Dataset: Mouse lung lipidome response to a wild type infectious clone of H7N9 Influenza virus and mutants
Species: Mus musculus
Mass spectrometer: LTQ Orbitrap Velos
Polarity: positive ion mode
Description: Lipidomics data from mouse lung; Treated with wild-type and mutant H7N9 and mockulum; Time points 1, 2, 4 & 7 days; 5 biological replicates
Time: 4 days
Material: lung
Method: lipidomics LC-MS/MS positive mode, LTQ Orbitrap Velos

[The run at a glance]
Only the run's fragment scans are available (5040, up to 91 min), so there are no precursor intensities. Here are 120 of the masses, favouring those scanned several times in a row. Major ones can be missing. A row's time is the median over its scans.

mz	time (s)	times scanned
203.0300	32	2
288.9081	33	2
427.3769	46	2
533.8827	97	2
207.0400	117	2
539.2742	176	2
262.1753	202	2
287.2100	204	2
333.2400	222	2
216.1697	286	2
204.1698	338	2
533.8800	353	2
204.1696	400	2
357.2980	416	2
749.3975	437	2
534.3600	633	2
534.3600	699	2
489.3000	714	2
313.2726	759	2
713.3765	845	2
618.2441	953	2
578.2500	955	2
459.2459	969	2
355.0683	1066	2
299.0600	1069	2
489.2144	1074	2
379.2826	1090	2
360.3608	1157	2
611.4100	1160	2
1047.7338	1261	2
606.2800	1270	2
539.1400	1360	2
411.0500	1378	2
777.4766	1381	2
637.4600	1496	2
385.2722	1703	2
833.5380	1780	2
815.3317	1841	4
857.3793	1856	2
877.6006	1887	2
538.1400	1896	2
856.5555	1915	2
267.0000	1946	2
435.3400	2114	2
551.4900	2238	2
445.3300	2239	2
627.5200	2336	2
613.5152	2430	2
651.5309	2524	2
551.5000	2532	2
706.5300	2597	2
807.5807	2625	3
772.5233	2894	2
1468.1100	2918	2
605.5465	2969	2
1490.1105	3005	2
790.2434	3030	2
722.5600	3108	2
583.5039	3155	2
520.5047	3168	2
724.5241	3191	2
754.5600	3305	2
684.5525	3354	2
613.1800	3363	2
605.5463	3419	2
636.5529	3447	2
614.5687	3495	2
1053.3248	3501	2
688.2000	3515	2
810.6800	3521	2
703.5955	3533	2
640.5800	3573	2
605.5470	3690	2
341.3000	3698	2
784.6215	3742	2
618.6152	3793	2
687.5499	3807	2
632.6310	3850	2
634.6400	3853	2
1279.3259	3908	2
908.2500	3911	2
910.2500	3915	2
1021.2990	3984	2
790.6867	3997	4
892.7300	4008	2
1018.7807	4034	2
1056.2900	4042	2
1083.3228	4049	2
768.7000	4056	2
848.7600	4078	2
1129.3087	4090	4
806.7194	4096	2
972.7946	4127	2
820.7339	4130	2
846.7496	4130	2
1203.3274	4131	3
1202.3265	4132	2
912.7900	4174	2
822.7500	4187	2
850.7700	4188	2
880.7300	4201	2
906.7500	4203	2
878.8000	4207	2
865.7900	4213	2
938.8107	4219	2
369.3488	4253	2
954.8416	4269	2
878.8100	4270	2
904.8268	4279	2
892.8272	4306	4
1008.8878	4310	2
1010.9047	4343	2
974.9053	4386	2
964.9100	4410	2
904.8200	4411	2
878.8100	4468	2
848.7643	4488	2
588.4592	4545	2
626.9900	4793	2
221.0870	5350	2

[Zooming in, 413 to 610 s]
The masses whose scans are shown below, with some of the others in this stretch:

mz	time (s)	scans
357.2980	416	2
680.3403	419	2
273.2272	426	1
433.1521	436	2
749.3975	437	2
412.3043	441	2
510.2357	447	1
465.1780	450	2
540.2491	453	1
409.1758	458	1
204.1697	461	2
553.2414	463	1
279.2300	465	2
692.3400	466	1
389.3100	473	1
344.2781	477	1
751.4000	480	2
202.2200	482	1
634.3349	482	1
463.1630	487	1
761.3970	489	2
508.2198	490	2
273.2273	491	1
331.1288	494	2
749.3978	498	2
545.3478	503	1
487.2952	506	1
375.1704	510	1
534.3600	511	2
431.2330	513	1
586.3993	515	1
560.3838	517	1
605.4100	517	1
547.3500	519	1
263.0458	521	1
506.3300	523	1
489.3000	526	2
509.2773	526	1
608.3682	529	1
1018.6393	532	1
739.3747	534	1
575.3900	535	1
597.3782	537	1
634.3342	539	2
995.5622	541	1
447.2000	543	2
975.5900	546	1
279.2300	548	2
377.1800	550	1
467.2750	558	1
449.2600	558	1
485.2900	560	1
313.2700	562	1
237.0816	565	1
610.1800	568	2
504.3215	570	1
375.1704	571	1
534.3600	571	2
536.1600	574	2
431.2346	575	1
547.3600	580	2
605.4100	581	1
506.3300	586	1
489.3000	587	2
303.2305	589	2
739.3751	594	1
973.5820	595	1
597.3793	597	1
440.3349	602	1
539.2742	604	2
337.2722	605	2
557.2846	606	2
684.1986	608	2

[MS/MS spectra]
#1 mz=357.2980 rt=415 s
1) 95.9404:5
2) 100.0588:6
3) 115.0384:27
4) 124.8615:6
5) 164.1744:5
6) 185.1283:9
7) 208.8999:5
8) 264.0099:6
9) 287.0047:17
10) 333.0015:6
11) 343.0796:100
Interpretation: Best ion formula, uncertain: C21H41O4+. A better scan would help confirm this. Much of the strong signal is not assigned to this ion.

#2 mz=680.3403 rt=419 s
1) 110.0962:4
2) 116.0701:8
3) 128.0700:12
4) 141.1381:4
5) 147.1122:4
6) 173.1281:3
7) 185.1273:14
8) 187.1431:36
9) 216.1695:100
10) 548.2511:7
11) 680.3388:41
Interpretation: Small ions: 128.0700 C6H10NO2+, 116.0701 C5H10NO2+. No formula scored well. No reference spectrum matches.

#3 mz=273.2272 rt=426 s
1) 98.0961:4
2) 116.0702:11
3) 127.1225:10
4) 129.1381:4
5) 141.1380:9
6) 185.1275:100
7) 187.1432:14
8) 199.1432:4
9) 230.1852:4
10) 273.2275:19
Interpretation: Ion C13H29N4O2+, likely [M+H]+ of C13H28N4O2; structure open.
Peak assignments:
  116.0702 = C5H10NO2+ (loss of C8H19N3)
  127.1225 = C7H15N2+ (loss of C6H14N2O2)
  129.1381 = C7H17N2+ (loss of C6H12N2O2)
  141.1380 = C8H17N2+ (loss of C5H12N2O2)
  185.1275 = C9H17N2O2+ (loss of C4H12N2)
  187.1432 = C9H19N2O2+ (loss of C4H10N2)
  230.1852 = C11H24N3O2+ (loss of C2H5N)
  273.2275 = C13H29N4O2+ (precursor)

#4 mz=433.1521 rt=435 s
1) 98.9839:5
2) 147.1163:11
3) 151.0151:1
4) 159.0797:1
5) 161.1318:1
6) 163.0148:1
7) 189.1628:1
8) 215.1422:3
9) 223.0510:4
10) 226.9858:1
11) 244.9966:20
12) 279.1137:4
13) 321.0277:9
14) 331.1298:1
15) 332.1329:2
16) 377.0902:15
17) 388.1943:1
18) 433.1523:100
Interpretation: Neutral losses: C4H8 to 377.0902. Small ions: 161.1318 C12H17+, 147.1163 C11H15+. No formula scored well. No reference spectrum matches.

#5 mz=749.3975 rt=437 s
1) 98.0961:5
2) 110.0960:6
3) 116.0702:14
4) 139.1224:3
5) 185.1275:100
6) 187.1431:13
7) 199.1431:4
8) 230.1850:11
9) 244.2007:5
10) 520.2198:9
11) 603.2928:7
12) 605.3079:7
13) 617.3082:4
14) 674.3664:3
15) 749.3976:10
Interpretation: Small ions: 116.0702 C5H10NO2+, 110.0960 C7H12N+. No formula scored well. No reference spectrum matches.

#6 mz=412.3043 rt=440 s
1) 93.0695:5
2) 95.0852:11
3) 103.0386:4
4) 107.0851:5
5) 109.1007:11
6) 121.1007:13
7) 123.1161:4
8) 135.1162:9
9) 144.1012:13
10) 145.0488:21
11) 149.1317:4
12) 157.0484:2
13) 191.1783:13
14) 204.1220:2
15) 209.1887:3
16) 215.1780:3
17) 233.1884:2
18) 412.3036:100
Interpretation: Best ion formula, uncertain: C23H42NO5+.
Peak assignments:
  93.0695 = C7H9+
  95.0852 = C7H11+
  103.0386 = C4H7O3+
  107.0851 = C8H11+
  109.1007 = C8H13+
  121.1007 = C9H13+
  123.1161 = C9H15+
  135.1162 = C10H15+
  144.1012 = C7H14NO2+
  145.0488 = C6H9O4+
  149.1317 = C11H17+
  157.0484 = C7H9O4+
  191.1783 = C14H23+
  204.1220 = C9H18NO4+
  209.1887 = C14H25O+
  215.1780 = C16H23+
  233.1884 = C16H25O+ (loss of C7H17NO4)
  412.3036 = C23H42NO5+ (precursor)

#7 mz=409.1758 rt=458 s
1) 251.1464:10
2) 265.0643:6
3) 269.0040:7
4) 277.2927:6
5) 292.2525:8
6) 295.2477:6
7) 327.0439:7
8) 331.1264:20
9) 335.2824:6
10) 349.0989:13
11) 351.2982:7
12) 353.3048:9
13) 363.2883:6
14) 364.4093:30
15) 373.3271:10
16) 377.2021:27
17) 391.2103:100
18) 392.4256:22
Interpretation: Best ion formula, uncertain: C23H25N2O5+. A better scan would help confirm this. Much of the strong signal is not assigned to this ion.

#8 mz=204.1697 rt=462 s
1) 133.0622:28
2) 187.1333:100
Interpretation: The ion is C9H22N3O2+. A better scan would help confirm this.

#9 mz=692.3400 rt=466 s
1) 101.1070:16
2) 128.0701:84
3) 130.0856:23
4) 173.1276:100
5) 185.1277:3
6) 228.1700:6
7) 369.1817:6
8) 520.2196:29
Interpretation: Small ions: 128.0701 C6H10NO2+, 101.1070 C5H13N2+. No formula scored well. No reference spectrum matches.

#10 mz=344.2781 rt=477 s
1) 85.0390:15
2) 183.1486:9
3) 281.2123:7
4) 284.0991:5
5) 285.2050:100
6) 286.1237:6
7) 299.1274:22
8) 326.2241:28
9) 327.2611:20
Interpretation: The ion is C19H38NO4+.
Peak assignments:
  285.2050 = C16H29O4+ (loss of C3H9N)

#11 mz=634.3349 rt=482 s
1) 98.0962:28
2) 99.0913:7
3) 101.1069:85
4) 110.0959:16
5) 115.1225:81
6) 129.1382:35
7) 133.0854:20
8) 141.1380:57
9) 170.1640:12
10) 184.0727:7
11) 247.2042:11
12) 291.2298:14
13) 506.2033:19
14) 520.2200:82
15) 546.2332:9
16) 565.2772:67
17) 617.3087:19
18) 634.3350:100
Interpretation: Neutral losses: NH3 to 617.3087. Small ions: 170.1640 C9H20N3+, 141.1380 C8H17N2+, 133.0854 C6H13O3+, 129.1382 C7H17N2+, 115.1225 C6H15N2+, 110.0959 C7H12N+, 101.1069 C5H13N2+, 99.0913 C5H11N2+, 98.0962 C6H12N+. Often a marker: 133.0854 (polyethylene glycol unit); isomers are possible. Ranked ion formulas (unconfirmed): C38H44N5O4+ 0.20. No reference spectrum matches.

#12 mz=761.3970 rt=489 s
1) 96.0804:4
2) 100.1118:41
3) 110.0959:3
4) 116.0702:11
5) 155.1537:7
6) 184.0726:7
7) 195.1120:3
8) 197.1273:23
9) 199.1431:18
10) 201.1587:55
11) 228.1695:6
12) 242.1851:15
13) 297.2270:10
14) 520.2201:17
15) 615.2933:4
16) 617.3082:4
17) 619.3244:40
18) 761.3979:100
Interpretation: Small ions: 155.1537 C9H19N2+, 116.0702 C5H10NO2+, 100.1118 C6H14N+, 96.0804 C6H10N+. No formula scored well. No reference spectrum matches.

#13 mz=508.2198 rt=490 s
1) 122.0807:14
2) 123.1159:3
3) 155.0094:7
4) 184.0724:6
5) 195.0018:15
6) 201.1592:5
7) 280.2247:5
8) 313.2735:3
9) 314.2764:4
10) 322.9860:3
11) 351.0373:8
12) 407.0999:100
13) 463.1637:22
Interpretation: Neutral losses: C2H7N to 463.1637. Small ions: 122.0807 C4H12NO3+. No formula scored well. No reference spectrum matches.

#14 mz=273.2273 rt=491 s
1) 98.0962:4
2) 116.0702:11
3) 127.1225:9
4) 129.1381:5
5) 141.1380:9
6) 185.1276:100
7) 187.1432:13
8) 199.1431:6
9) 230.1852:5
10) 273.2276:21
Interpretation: Ion C13H29N4O2+, likely [M+H]+ of C13H28N4O2; structure open.
Peak assignments:
  116.0702 = C5H10NO2+ (loss of C8H19N3)
  127.1225 = C7H15N2+ (loss of C6H14N2O2)
  129.1381 = C7H17N2+ (loss of C6H12N2O2)
  141.1380 = C8H17N2+ (loss of C5H12N2O2)
  185.1276 = C9H17N2O2+ (loss of C4H12N2)
  187.1432 = C9H19N2O2+ (loss of C4H10N2)
  199.1431 = C10H19N2O2+ (loss of C3H10N2)
  230.1852 = C11H24N3O2+ (loss of C2H5N)
  273.2276 = C13H29N4O2+ (precursor)

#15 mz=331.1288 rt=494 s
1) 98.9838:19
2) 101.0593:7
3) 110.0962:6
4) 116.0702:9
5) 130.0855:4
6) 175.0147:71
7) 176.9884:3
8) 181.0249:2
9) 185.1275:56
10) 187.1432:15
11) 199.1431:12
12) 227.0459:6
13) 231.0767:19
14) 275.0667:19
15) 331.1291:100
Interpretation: Neutral losses: C4H8 to 275.0667. Small ions: 116.0702 C5H10NO2+, 110.0962 C7H12N+, 101.0593 C5H9O2+. No formula scored well. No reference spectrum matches.

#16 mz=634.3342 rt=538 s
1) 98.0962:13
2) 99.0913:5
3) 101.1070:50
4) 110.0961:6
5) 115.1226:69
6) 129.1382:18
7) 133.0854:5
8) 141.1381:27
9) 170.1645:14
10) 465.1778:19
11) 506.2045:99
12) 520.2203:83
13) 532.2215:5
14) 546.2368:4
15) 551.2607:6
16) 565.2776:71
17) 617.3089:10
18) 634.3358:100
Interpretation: Neutral losses: NH3 to 617.3089. Small ions: 170.1645 C9H20N3+, 141.1381 C8H17N2+, 133.0854 C6H13O3+, 129.1382 C7H17N2+, 115.1226 C6H15N2+, 110.0961 C7H12N+, 101.1070 C5H13N2+, 99.0913 C5H11N2+, 98.0962 C6H12N+. Ranked ion formulas (unconfirmed): C29H52N3O10S+ 0.13. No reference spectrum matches.

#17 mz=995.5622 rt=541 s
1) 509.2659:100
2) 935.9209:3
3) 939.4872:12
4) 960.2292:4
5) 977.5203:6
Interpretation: Best ion formula, uncertain: C58H86NaO8P2+. Another ion of the same compound would help confirm this.

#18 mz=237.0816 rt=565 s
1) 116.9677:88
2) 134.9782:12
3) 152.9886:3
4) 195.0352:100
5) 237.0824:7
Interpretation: Likely inorganic or metal-containing ion.

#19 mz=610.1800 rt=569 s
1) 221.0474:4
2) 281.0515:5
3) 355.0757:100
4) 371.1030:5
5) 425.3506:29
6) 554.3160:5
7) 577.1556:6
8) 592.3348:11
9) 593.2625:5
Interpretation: Likely siloxane background ion. A better scan would help confirm this.

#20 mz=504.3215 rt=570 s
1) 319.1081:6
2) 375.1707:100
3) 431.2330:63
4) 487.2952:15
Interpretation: Best ion formula, uncertain: C29H47NO4P+.
Peak assignments:
  319.1081 = C17H20O4P+ (loss of C12H27N)
  375.1707 = C21H28O4P+ (loss of C8H19N)
  431.2330 = C25H36O4P+ (loss of C4H11N)
  487.2952 = C29H44O4P+ (loss of NH3)
Candidates for C29H43O4P [M+NH4]+, with the chance of each:
  CC(C)(C)c1cc2c(c(C(C)(C)C)c1)OP(=O)(O)Oc1c(cc(C(C)(C)C)cc1C(C)(C)C)C2 (0.39)
  not listed (0.61)

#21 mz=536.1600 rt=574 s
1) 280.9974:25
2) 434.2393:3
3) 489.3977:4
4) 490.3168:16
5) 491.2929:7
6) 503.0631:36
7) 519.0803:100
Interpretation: Likely siloxane background ion. A better scan would help confirm this.

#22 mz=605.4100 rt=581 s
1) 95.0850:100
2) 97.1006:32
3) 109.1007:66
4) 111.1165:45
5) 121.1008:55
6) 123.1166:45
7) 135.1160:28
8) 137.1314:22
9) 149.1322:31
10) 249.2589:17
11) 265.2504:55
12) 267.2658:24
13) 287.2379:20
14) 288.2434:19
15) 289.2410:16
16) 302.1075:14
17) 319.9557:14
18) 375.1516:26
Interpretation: Small ions: 149.1322 C11H17+, 137.1314 C10H17+, 135.1160 C10H15+, 123.1166 C9H15+, 121.1008 C9H13+, 111.1165 C8H15+, 109.1007 C8H13+, 97.1006 C7H13+, 95.0850 C7H11+. No formula scored well. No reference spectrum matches.

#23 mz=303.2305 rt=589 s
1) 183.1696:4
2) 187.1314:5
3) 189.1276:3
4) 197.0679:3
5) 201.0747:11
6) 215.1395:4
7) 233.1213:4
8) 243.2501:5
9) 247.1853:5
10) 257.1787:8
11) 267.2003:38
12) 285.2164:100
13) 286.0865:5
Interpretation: Best ion formula, uncertain: C20H31O2+.

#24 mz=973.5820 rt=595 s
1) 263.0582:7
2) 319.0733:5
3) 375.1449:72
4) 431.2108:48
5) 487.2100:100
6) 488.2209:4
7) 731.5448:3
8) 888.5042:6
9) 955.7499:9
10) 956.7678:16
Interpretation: Best ion formula, uncertain: C58H87O8P2+. Another ion of the same compound would help confirm this.

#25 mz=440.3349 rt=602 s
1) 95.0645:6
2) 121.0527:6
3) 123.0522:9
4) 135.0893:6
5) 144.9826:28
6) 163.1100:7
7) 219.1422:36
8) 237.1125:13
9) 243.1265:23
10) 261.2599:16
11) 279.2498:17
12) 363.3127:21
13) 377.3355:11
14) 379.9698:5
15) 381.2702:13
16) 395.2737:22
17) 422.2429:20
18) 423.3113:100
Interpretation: Best ion formula, uncertain: C25H46NO5+.

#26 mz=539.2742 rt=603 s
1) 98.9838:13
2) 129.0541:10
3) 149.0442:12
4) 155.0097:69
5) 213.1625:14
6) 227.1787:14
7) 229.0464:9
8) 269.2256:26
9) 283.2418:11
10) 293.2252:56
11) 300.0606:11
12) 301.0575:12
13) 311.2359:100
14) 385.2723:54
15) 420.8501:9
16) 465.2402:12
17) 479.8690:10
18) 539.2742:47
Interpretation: Best ion formula, uncertain: C28H44O8P+. Another ion of the same compound would help confirm this.
Peak assignments:
  98.9838 = H4O4P+
  129.0541 = C6H9O3+
  149.0442 = C5H9O5+
  155.0097 = C3H8O5P+
  213.1625 = C16H21+
  227.1787 = C17H23+
  229.0464 = C6H14O7P+
  269.2256 = C20H29+
  283.2418 = C21H31+
  293.2252 = C22H29+
  311.2359 = C22H31O+
  385.2723 = C25H37O3+ (loss of C3H7O5P)
  465.2402 = C25H38O6P+ (loss of C3H6O2)
  539.2742 = C28H44O8P+ (precursor)

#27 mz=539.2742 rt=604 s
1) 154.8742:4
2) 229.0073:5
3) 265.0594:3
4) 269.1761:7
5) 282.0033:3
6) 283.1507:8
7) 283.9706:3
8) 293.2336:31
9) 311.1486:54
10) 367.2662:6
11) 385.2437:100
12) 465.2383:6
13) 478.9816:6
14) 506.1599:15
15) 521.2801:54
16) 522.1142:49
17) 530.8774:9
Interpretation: Best ion formula, uncertain: C28H44O8P+. Another ion of the same compound would help confirm this. Much of the strong signal is not assigned to this ion.

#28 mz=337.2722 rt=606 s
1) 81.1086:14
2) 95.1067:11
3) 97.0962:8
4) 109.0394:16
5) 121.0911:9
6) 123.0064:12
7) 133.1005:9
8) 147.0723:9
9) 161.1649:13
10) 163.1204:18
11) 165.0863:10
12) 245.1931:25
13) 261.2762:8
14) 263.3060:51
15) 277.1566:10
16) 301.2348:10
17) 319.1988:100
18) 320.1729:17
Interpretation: Best ion formula, uncertain: C21H37O3+. Much of the strong signal is not assigned to this ion.

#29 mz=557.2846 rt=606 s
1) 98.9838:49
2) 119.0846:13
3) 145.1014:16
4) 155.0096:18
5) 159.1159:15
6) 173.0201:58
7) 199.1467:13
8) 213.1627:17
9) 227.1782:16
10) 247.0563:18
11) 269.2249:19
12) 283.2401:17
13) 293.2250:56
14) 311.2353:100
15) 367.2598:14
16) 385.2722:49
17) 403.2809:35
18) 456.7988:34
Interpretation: Probably LPG 22:6, C28H45O9P, as [M+H]+.
Peak assignments:
  98.9838 = H4O4P+
  119.0846 = C9H11+
  145.1014 = C11H13+
  155.0096 = C3H8O5P+
  159.1159 = C12H15+
  173.0201 = C3H10O6P+
  199.1467 = C15H19+
  213.1627 = C16H21+
  227.1782 = C17H23+
  247.0563 = C6H16O8P+
  269.2249 = C20H29+
  283.2401 = C21H31+
  293.2250 = C22H29+
  311.2353 = C22H31O+
  367.2598 = C18H40O5P+ (loss of C10H6O4)
  385.2722 = C25H37O3+ (loss of C3H9O6P)
  403.2809 = C25H39O4+ (loss of C3H7O5P)

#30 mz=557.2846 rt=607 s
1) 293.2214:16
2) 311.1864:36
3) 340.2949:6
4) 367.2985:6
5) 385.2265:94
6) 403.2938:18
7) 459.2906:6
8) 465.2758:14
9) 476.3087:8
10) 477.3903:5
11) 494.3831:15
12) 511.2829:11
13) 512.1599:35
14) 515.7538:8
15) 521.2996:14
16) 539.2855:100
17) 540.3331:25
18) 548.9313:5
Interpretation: Best ion formula, uncertain: C28H46O9P+. A better scan would help confirm this. Much of the strong signal is not assigned to this ion.

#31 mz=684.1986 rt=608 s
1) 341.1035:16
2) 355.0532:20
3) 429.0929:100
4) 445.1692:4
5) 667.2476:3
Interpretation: Likely siloxane background ion. A better scan would help confirm this.

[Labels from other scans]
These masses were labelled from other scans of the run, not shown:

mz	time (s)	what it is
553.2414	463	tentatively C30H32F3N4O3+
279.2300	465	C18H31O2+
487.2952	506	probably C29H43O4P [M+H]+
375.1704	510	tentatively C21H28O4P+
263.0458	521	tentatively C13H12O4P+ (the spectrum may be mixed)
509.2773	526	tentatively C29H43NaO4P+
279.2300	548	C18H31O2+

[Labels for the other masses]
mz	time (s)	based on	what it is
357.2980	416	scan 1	tentatively C21H41O4+ (the spectrum may be mixed)
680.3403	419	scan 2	unknown
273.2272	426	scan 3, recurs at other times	probably C13H28N4O2 [M+H]+ (perhaps background, or a peak's tail)
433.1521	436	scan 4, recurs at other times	unknown (perhaps background, or a peak's tail)
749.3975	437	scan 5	unknown
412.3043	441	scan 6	tentatively C23H42NO5+
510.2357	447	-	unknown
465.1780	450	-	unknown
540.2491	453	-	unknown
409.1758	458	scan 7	tentatively C23H25N2O5+ (the spectrum may be mixed)
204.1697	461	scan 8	probably C9H22N3O2+
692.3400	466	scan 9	unknown
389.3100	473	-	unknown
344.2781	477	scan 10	C19H38NO4+
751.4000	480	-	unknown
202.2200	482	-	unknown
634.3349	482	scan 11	unknown
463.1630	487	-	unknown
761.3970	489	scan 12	unknown
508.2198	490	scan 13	unknown
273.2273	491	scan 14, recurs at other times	probably C13H28N4O2 [M+H]+ (perhaps background, or a peak's tail)
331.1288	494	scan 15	unknown
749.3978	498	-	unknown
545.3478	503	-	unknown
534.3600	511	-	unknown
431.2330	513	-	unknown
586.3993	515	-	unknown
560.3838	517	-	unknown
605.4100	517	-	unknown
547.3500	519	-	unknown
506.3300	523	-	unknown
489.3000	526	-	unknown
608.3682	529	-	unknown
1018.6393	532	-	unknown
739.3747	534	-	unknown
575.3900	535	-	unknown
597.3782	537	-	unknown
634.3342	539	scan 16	unknown
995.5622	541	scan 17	tentatively C58H86NaO8P2+
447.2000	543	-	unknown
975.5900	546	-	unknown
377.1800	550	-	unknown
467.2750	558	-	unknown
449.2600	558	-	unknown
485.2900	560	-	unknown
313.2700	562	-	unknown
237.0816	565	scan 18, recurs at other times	probably an inorganic or metal-containing ion (perhaps background, or a peak's tail)
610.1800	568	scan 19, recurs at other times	probably a siloxane background ion (perhaps background, or a peak's tail)
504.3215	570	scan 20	tentatively C29H47NO4P+
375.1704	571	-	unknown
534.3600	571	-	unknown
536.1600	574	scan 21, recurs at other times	probably a siloxane background ion (perhaps background, or a peak's tail)
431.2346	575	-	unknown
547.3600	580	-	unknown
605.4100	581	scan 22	unknown
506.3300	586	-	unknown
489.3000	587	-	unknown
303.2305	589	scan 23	tentatively C20H31O2+
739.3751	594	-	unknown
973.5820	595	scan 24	tentatively C58H87O8P2+
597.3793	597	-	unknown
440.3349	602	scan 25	tentatively C25H46NO5+
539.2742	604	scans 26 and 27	tentatively C28H44O8P+
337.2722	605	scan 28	tentatively C21H37O3+ (the spectrum may be mixed)
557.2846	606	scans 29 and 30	likely LPG 22:6, C28H45O9P [M+H]+
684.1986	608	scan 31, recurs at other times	probably a siloxane background ion (perhaps background, or a peak's tail)